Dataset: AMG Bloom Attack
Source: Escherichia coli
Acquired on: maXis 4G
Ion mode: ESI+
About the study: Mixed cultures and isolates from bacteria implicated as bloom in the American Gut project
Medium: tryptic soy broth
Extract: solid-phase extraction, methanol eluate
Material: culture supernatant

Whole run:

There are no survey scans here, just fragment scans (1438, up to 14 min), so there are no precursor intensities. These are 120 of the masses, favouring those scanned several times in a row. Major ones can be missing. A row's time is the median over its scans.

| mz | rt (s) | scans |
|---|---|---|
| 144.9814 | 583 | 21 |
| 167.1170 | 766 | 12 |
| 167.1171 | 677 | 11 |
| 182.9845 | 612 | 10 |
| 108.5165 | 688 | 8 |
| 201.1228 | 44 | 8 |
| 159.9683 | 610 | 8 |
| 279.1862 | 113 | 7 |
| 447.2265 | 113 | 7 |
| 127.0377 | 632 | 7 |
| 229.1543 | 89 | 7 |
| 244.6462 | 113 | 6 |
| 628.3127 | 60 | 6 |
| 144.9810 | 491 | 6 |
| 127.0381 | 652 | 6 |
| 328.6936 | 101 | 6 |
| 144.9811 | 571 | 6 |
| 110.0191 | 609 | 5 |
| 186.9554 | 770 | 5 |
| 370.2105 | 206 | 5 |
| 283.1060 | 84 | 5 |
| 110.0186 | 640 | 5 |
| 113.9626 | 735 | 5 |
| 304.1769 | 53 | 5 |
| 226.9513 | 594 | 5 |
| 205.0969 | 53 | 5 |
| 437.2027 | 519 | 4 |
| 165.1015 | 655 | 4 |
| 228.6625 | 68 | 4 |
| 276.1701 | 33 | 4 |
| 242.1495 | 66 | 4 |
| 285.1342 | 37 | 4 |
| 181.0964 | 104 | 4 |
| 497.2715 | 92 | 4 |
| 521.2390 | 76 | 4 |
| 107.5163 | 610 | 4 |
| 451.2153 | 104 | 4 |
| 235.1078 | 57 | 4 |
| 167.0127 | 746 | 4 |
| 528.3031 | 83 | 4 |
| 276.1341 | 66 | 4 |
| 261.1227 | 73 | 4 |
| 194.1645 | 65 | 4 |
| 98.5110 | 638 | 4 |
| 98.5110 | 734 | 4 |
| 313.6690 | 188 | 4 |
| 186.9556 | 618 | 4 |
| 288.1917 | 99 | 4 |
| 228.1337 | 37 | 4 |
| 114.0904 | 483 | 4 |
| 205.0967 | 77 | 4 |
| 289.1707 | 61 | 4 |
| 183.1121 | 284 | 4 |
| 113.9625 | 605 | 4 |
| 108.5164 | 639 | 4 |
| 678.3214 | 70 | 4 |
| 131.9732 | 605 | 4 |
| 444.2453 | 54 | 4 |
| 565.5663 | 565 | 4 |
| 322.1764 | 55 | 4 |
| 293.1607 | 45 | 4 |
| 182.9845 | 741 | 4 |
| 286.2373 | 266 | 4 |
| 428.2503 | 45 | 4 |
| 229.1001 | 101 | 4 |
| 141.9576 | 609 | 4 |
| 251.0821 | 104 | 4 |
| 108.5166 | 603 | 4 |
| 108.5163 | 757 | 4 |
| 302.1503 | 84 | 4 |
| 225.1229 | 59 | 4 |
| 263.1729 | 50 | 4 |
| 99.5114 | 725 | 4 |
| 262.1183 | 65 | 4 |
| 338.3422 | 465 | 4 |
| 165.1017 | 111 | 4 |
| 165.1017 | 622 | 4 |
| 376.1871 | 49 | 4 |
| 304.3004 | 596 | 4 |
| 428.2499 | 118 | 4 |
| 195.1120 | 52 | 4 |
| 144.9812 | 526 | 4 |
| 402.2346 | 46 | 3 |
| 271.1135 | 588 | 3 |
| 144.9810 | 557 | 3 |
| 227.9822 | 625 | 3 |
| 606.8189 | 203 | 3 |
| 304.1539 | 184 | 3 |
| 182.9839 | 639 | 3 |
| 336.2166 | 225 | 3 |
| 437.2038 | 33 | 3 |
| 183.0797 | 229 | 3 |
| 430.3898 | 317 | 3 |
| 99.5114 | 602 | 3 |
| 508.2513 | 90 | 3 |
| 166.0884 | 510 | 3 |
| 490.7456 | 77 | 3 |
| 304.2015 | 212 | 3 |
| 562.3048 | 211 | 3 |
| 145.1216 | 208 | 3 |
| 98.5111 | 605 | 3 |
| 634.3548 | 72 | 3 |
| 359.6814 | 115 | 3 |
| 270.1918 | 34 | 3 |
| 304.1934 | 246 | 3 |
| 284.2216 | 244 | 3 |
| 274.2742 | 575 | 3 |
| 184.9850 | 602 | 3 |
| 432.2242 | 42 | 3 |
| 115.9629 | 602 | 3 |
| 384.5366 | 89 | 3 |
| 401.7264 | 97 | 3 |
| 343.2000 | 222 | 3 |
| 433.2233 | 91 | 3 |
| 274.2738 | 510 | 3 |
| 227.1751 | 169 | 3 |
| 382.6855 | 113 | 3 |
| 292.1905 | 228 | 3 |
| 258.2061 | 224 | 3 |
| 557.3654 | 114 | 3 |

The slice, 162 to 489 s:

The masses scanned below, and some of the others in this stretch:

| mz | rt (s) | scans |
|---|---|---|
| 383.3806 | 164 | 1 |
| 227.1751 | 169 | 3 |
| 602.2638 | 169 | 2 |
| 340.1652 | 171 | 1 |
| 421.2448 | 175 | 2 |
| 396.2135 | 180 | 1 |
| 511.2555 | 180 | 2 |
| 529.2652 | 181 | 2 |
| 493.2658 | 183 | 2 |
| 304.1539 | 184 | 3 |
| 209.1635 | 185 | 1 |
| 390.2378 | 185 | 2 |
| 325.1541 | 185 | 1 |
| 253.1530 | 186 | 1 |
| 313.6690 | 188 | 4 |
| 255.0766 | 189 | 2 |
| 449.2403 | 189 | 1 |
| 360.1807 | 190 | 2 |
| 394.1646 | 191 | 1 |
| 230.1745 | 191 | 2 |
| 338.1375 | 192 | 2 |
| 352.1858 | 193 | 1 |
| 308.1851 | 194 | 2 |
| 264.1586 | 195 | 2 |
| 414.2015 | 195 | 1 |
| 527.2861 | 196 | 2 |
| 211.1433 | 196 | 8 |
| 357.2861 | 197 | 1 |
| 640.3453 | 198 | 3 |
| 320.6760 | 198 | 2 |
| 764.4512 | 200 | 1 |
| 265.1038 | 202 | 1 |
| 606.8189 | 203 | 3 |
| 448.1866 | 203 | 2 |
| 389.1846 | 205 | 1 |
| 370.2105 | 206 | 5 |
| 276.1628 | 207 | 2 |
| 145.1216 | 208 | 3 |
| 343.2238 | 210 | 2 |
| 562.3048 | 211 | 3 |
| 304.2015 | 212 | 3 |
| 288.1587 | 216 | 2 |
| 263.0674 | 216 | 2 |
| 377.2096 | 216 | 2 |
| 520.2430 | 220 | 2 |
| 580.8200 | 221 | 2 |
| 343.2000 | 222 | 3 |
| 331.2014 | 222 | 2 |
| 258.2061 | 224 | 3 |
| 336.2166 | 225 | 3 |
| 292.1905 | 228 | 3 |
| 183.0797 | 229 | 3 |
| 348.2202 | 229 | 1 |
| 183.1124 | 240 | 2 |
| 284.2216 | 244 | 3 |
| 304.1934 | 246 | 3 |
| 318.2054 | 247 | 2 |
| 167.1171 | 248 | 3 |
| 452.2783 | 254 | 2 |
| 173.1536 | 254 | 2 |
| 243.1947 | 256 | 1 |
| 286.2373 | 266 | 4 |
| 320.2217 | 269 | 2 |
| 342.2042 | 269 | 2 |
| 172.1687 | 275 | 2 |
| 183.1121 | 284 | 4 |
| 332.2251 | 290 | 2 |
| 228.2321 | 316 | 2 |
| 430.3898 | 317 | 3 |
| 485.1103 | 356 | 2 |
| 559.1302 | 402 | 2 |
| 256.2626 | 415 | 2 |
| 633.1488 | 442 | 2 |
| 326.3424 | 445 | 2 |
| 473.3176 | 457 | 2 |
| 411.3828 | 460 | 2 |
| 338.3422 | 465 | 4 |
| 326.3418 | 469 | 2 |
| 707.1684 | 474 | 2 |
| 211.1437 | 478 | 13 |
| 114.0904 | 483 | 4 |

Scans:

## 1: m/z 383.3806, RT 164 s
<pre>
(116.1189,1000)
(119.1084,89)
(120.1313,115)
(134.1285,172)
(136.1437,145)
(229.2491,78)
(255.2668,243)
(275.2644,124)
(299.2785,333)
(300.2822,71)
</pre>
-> Fragments with one fitting formula: 134.1285 C5H16N3O+, 116.1189 C5H14N3+.

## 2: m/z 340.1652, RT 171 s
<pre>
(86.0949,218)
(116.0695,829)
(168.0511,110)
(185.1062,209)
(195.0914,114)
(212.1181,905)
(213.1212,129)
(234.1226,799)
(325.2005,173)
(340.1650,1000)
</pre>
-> Likely formula C19H21N3O3 ([M+H]+, ion C19H22N3O3+). A better scan would help confirm this. Confidence 0.76.
Annotated peaks:
- 86.0949 = C5H12N+
- 116.0695 = C5H10NO2+
- 185.1062 = C12H13N2+
- 195.0914 = C13H11N2+
- 234.1226 = C12H16N3O2+
- 340.1650 = precursor

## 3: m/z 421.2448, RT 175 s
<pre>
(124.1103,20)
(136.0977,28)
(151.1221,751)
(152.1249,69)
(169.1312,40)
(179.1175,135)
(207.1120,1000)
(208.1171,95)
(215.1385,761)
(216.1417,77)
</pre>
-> Likely formula C21H32N4O5 ([M+H]+, ion C21H33N4O5+). Confidence 0.84. Likely class: Carboxylic acids and derivatives.
Annotated peaks:
- 151.1221 = C9H15N2+
- 169.1312 = C9H17N2O+
- 179.1175 = C10H15N2O+
- 207.1120 = C11H15N2O2+
- 215.1385 = C10H19N2O3+

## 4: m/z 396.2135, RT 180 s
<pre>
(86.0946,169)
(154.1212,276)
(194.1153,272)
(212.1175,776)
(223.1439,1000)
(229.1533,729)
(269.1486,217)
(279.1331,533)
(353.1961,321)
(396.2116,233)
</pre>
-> Likely formula C19H29N3O6 ([M+H]+, ion C19H30N3O6+). A better scan would help confirm this. Confidence 0.71.
Annotated peaks:
- 86.0946 = C5H12N+
- 154.1212 = C9H16NO+
- 194.1153 = C11H16NO2+
- 212.1175 = C13H14N3+
- 229.1533 = C11H21N2O3+
- 279.1331 = C14H19N2O4+
- 396.2116 = precursor

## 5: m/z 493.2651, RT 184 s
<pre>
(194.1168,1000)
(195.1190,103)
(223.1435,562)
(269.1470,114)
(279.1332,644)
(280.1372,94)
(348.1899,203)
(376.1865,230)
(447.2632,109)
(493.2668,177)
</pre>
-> Likely formula C24H36N4O7 ([M+H]+, ion C24H37N4O7+). Confidence 0.87.
Annotated peaks:
- 194.1168 = C11H16NO2+
- 223.1435 = C12H19N2O2+
- 269.1470 = C13H21N2O4+
- 279.1332 = C14H19N2O4+
- 493.2668 = precursor

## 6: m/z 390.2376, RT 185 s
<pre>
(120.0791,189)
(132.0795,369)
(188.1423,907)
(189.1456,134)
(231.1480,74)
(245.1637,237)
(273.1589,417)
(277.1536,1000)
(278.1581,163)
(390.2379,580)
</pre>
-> Ion formula probably C21H32N3O4+. Confidence 0.78.
Annotated peaks:
- 120.0791 = C8H10N+
- 132.0795 = C9H10N+
- 188.1423 = C13H18N+
- 231.1480 = C14H19N2O+
- 245.1637 = C15H21N2O+
- 273.1589 = C16H21N2O2+
- 390.2379 = precursor

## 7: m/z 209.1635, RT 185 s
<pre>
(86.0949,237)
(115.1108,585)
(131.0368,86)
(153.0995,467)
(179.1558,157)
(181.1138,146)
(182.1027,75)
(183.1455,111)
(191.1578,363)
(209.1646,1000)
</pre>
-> Likely formula C12H20N2O ([M+H]+, ion C12H21N2O+). A better scan would help confirm this. Confidence 0.81.
Annotated peaks:
- 86.0949 = C5H12N+
- 115.1108 = C7H15O+ loss of C5H6N2
- 153.0995 = C8H13N2O+ loss of C4H8
- 209.1646 = precursor
Chance of each structure for C12H20N2O [M+H]+:
- Cc1cc(N(C)CC(C)C)c(CO)cn1: 0.08
- [4-[butyl(methyl)amino]-6-methyl-3-pyridinyl]methanol, CCCCN(C)c1cc(C)ncc1CO: 0.03
- something else: 0.89

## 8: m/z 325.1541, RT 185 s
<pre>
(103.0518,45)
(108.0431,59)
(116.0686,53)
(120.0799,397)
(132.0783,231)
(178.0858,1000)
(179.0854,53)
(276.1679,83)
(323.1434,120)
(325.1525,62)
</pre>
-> Likely formula C19H20N2O3 ([M+H]+, ion C19H21N2O3+). Confidence 0.88.
Annotated peaks:
- 103.0518 = C8H7+
- 108.0431 = C6H6NO+
- 116.0686 = C5H10NO2+
- 120.0799 = C8H10N+
- 132.0783 = C9H10N+
- 178.0858 = C10H12NO2+
- 179.0854 = C14H11+
- 325.1525 = precursor
Chance of each structure for C19H20N2O3 [M+H]+:
- NC(Cc1ccccc1)C(=O)N1Cc2ccccc2CC1C(=O)O: 0.48
- O=C(O)C(Cc1ccccc1)NC(=O)C1Cc2ccccc2CN1: 0.14
- something else: 0.38

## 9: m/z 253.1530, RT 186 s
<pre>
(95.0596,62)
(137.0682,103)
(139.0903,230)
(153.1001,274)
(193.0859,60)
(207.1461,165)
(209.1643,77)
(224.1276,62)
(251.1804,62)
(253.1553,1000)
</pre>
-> Neutral losses: CH2O2 to 207.1461.

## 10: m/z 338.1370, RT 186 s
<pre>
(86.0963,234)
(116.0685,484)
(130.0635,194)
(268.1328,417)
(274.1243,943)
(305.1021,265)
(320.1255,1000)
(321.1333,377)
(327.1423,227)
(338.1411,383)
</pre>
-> Ion formula probably C20H20NO4+. A better scan would help confirm this. Confidence 0.88.
Annotated peaks:
- 86.0963 = C5H12N+
- 116.0685 = C5H10NO2+
- 130.0635 = C9H8N+
- 268.1328 = C17H18NO2+ loss of C3H2O2
- 320.1255 = C20H18NO3+ loss of H2O

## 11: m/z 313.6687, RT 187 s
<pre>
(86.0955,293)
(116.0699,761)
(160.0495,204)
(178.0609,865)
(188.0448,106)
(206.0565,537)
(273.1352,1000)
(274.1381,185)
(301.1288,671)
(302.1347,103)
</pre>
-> Fragments with one fitting formula: 86.0955 C5H12N+.

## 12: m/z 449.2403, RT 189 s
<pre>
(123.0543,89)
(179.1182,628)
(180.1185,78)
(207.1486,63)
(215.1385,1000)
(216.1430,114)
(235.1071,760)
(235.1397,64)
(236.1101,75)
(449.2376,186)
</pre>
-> Likely formula C22H32N4O6 ([M+H]+, ion C22H33N4O6+). Confidence 0.78.
Annotated peaks:
- 123.0543 = C6H7N2O+
- 179.1182 = C10H15N2O+
- 207.1486 = C12H19N2O+
- 215.1385 = C10H19N2O3+
- 235.1071 = C12H15N2O3+
- 449.2376 = precursor

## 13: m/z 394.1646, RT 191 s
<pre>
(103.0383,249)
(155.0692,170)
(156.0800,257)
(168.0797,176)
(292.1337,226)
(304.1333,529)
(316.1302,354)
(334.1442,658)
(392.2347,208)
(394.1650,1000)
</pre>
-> Ion formula probably C23H24NO5+. Confidence 0.68.
Annotated peaks:
- 103.0383 = C4H7O3+
- 155.0692 = C8H11O3+
- 156.0800 = C11H10N+
- 168.0797 = C12H10N+
- 292.1337 = C19H18NO2+
- 304.1333 = C20H18NO2+ loss of C3H6O3
- 316.1302 = C21H18NO2+ loss of C2H6O3
- 334.1442 = C21H20NO3+ loss of C2H4O2
- 394.1650 = precursor

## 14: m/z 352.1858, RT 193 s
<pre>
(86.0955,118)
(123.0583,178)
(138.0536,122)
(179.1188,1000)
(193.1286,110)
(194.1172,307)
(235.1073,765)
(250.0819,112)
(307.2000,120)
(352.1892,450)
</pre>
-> Fragments with one fitting formula: 86.0955 C5H12N+.

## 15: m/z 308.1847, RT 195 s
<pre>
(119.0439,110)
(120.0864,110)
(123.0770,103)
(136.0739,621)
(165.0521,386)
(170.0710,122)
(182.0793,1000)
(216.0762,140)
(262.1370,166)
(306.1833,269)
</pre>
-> Likely Tyr-C8:0, CCCCCCCC(=O)NC(Cc1ccc(O)cc1)C(=O)O or a close isomer (C17H25NO4, [M+H]+). Confidence 0.75. Likely class: Carboxylic acids and derivatives.
Annotated peaks:
- 136.0739 = C8H10NO+
- 165.0521 = C9H9O3+
- 182.0793 = C9H12NO3+
Chance of each structure for C17H25NO4 [M+H]+:
- Tyr-C8:0, CCCCCCCC(=O)NC(Cc1ccc(O)cc1)C(=O)O: 0.42
- CCC(C)CCCC(=O)NC(Cc1ccc(O)cc1)C(=O)O (in silico): 0.05
- something else: 0.53

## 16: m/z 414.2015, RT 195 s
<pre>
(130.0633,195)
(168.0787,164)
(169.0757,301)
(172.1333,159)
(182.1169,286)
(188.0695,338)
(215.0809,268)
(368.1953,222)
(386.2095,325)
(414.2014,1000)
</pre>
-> Ion formula probably C22H28N3O5+. A better scan would help confirm this. Confidence 0.81.
Annotated peaks:
- 130.0633 = C9H8N+
- 168.0787 = C12H10N+
- 169.0757 = C11H9N2+
- 172.1333 = C9H18NO2+
- 182.1169 = C10H16NO2+
- 188.0695 = C11H10NO2+
- 215.0809 = C12H11N2O2+
- 368.1953 = C21H26N3O3+ loss of CH2O2
- 414.2014 = precursor

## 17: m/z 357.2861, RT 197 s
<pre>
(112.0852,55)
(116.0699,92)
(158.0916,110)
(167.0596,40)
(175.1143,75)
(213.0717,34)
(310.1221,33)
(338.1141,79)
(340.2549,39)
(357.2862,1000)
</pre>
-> Tentatively Arg-C12:0, CCCCCCCCCCCC(=O)NC(CCCNC(=N)N)C(=O)O or a related isomer (C18H36N4O3, [M+H]+).

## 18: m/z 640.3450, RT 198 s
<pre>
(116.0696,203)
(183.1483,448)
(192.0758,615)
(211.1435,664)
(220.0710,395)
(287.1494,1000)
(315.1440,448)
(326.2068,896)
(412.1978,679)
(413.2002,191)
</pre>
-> Likely formula C32H45N7O7 ([M+H]+, ion C32H46N7O7+). Confidence 0.80.
Annotated peaks:
- 116.0696 = C5H10NO2+
- 183.1483 = C10H19N2O+
- 192.0758 = C9H10N3O2+
- 211.1435 = C11H19N2O2+
- 220.0710 = C10H10N3O3+
- 412.1978 = C21H26N5O4+

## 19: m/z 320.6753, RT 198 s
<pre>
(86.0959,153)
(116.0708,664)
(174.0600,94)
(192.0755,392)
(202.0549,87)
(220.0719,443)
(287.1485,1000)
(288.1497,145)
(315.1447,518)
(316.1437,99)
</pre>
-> Fragments with one fitting formula: 116.0708 C5H10NO2+, 86.0959 C5H12N+.

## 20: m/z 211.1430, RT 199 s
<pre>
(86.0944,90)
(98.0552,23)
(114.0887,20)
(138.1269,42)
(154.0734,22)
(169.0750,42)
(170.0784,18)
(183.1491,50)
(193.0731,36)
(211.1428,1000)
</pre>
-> Tentatively Cyclo(proline-leucine), CC(C)CC1NC(=O)C2CCCN2C1=O or a related isomer (C11H18N2O2, [M+H]+). Confidence 0.58.
Annotated peaks:
- 86.0944 = C5H12N+
- 114.0887 = C6H12NO+ loss of C5H7NO
- 138.1269 = C9H16N+ loss of C2H3NO2
- 183.1491 = C10H19N2O+ loss of CO
- 211.1428 = precursor

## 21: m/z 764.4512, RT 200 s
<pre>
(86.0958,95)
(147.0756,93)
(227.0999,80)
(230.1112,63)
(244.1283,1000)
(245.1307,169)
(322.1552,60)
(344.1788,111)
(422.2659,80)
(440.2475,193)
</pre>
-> Ion formula probably C37H62N7O10+. Confidence 0.68.
Annotated peaks:
- 86.0958 = C5H12N+
- 147.0756 = C5H11N2O3+

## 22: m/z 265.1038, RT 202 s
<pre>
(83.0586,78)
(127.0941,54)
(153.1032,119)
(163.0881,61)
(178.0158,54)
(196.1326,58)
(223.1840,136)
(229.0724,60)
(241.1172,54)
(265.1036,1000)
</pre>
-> Ion formula probably C12H18NaO5+. This ion alone may not settle the call.

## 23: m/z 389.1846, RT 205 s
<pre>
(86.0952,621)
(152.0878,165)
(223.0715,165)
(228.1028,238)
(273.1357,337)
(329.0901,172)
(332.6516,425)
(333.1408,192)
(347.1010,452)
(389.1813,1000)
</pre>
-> Fragments with one fitting formula: 86.0952 C5H12N+.

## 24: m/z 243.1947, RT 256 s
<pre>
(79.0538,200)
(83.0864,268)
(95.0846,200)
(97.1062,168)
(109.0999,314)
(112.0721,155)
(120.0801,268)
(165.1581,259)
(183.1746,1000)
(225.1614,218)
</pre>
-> Fragments with one fitting formula: 83.0864 C6H11+. Tentative formulas, best first: C14H27O3+, score 0.37.

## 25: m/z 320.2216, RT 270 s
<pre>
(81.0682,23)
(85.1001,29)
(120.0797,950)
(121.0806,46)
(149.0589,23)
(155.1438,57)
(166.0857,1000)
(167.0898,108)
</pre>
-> Phe-C10:0, C19H29NO3, [M+H]+, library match (level 2). SMILES CCCCCCCCCC(=O)NC(Cc1ccccc1)C(=O)O.
Annotated peaks:
- 81.0682 = C6H9+
- 85.1001 = C6H13+
- 120.0797 = C8H10N+ phenylalanine immonium
- 149.0589 = C9H9O2+
- 166.0857 = C9H12NO2+

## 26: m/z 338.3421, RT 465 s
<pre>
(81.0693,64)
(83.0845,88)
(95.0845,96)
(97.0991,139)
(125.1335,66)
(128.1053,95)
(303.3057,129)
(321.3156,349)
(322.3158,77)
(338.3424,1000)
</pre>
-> Probably FA 22:1 amide, C22H43NO, as [M+H]+. Confidence 0.77.
Annotated peaks:
- 81.0693 = C6H9+
- 83.0845 = C6H11+
- 95.0845 = C7H11+
- 97.0991 = C7H13+
- 128.1053 = C7H14NO+
- 321.3156 = C22H41O+ loss of NH3
- 338.3424 = precursor

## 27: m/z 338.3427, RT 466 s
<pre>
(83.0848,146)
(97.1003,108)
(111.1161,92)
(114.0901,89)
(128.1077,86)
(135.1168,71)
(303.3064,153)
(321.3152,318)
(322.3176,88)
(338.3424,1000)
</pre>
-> A weak lead: FA 22:1 amide, C22H43NO, [M+H]+. Confidence 0.53.
Annotated peaks:
- 83.0848 = C6H11+
- 97.1003 = C7H13+
- 111.1161 = C8H15+
- 114.0901 = C6H12NO+
- 135.1168 = C10H15+
- 321.3152 = C22H41O+ loss of NH3
- 338.3424 = precursor

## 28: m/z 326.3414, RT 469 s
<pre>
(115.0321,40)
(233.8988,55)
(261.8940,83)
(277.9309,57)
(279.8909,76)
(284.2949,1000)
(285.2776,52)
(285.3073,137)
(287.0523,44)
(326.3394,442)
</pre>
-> Ion formula probably C21H44NO+. Confidence 0.59.
Annotated peaks:
- 284.2949 = C18H38NO+ loss of C3H6

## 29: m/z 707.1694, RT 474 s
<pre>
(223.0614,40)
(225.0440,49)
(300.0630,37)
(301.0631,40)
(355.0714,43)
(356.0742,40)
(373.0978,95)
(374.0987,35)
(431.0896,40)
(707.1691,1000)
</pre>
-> No annotation.

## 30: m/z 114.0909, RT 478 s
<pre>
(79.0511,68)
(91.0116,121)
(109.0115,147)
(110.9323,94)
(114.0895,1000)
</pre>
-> Ion formula probably C6H12NO+. A better scan would help confirm this.

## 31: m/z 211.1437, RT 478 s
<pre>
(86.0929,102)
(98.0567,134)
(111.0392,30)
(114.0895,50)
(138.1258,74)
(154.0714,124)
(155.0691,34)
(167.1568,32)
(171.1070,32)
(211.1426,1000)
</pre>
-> Ion formula C11H19N2O2+; adduct and structure open.

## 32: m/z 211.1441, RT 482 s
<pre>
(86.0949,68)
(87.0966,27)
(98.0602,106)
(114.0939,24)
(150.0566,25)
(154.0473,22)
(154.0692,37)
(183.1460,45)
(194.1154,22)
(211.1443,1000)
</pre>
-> Likely formula C11H18N2O2 ([M+H]+, ion C11H19N2O2+). Confidence 0.87. Likely class: Carboxylic acids and derivatives.
Annotated peaks:
- 86.0949 = C5H12N+
- 98.0602 = C5H8NO+
- 183.1460 = C10H19N2O+ loss of CO
- 194.1154 = C11H16NO2+ loss of NH3
- 211.1443 = precursor
Chance of each structure for C11H18N2O2 [M+H]+:
- Cyclo(proline-leucine), CC(C)CC1NC(=O)C2CCCN2C1=O: 0.39
- CCCCC1NC(=O)C2CCCN2C1=O: 0.06
- something else: 0.55

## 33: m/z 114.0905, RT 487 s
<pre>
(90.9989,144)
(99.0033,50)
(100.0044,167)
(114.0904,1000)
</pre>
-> Ion formula probably C6H12NO+. A better scan would help confirm this.

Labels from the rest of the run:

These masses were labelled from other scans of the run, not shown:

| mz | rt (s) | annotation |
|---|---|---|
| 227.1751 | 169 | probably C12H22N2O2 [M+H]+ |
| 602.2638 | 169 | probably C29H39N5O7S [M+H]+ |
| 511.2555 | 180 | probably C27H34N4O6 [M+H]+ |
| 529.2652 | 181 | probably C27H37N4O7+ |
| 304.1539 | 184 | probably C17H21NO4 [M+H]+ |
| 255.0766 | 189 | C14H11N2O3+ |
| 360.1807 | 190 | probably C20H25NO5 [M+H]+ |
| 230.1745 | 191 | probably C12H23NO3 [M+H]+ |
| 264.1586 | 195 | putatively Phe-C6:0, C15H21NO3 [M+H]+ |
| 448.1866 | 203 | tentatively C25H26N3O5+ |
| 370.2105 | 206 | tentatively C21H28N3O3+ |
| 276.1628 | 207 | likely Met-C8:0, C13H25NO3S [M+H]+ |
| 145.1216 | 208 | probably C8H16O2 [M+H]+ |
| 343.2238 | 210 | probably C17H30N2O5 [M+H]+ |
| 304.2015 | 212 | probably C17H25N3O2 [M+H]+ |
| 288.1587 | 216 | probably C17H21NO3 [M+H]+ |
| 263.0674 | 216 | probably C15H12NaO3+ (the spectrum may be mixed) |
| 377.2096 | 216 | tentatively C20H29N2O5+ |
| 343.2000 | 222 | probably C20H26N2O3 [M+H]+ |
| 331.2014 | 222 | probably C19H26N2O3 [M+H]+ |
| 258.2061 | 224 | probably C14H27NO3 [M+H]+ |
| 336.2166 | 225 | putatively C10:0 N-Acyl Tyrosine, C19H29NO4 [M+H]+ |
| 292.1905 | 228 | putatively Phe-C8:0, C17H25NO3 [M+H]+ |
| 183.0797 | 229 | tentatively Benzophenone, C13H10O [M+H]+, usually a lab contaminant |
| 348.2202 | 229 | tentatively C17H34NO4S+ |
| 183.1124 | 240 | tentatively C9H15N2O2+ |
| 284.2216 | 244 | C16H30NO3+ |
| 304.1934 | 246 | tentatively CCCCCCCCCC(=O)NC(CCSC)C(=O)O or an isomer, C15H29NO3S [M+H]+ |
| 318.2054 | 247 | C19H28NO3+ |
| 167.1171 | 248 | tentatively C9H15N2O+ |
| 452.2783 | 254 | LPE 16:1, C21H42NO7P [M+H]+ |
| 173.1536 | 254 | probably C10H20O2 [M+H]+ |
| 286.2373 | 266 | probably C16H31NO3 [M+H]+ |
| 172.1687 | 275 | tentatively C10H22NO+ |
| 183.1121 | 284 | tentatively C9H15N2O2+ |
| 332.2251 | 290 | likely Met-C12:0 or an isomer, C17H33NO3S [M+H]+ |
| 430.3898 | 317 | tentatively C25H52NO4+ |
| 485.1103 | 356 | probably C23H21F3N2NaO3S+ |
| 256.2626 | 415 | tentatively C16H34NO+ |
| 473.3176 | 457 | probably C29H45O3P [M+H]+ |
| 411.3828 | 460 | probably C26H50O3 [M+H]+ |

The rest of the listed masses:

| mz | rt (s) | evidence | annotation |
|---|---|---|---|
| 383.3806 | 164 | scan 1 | not assigned |
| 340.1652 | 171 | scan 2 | probably C19H21N3O3 [M+H]+ |
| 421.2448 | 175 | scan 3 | probably C21H32N4O5 [M+H]+ |
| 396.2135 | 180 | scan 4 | probably C19H29N3O6 [M+H]+ |
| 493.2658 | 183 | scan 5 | probably C24H36N4O7 [M+H]+ |
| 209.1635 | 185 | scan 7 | probably C12H20N2O [M+H]+ |
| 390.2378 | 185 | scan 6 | tentatively C21H32N3O4+ |
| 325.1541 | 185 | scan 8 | probably C19H20N2O3 [M+H]+ |
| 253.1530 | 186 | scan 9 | not assigned |
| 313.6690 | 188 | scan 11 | not assigned |
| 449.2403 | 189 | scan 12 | probably C22H32N4O6 [M+H]+ |
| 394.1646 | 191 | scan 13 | tentatively C23H24NO5+ |
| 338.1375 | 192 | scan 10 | tentatively C20H20NO4+ |
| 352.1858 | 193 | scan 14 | not assigned |
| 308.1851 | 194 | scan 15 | likely Tyr-C8:0 or an isomer, C17H25NO4 [M+H]+ |
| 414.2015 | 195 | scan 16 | tentatively C22H28N3O5+ |
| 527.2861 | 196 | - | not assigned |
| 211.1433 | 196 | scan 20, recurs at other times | tentatively Cyclo(proline-leucine) or an isomer, C11H18N2O2 [M+H]+ (perhaps background, or a peak's tail) |
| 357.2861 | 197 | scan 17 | tentatively Arg-C12:0 or an isomer, C18H36N4O3 [M+H]+ |
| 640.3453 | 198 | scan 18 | probably C32H45N7O7 [M+H]+ |
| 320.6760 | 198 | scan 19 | not assigned |
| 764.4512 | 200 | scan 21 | tentatively C37H62N7O10+ |
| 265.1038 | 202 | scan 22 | tentatively C12H18NaO5+ |
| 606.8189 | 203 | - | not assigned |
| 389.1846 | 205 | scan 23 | not assigned |
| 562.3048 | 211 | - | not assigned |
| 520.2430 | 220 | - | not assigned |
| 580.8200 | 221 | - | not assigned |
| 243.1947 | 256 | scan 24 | not assigned |
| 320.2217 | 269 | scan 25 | putatively Phe-C10:0, C19H29NO3 [M+H]+ |
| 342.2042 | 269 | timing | probably [M+Na]+ of the molecule that gives 320.2217 (putatively Phe-C10:0) |
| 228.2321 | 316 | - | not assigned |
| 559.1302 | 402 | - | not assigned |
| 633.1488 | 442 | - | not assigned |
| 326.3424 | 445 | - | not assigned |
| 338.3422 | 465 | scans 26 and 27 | likely FA 22:1 amide, C22H43NO [M+H]+, usually a lab contaminant |
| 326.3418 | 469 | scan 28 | tentatively C21H44NO+ |
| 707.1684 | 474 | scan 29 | not assigned |
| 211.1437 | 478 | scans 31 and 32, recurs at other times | probably C11H18N2O2 [M+H]+ (perhaps background, or a peak's tail) |
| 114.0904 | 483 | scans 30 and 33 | tentatively C6H12NO+ |

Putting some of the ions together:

- At 269 s, 2 masses probably come from one molecule, putatively Phe-C10:0 (C19H29NO3): 320.2217 [M+H]+ and 342.2042 [M+Na]+.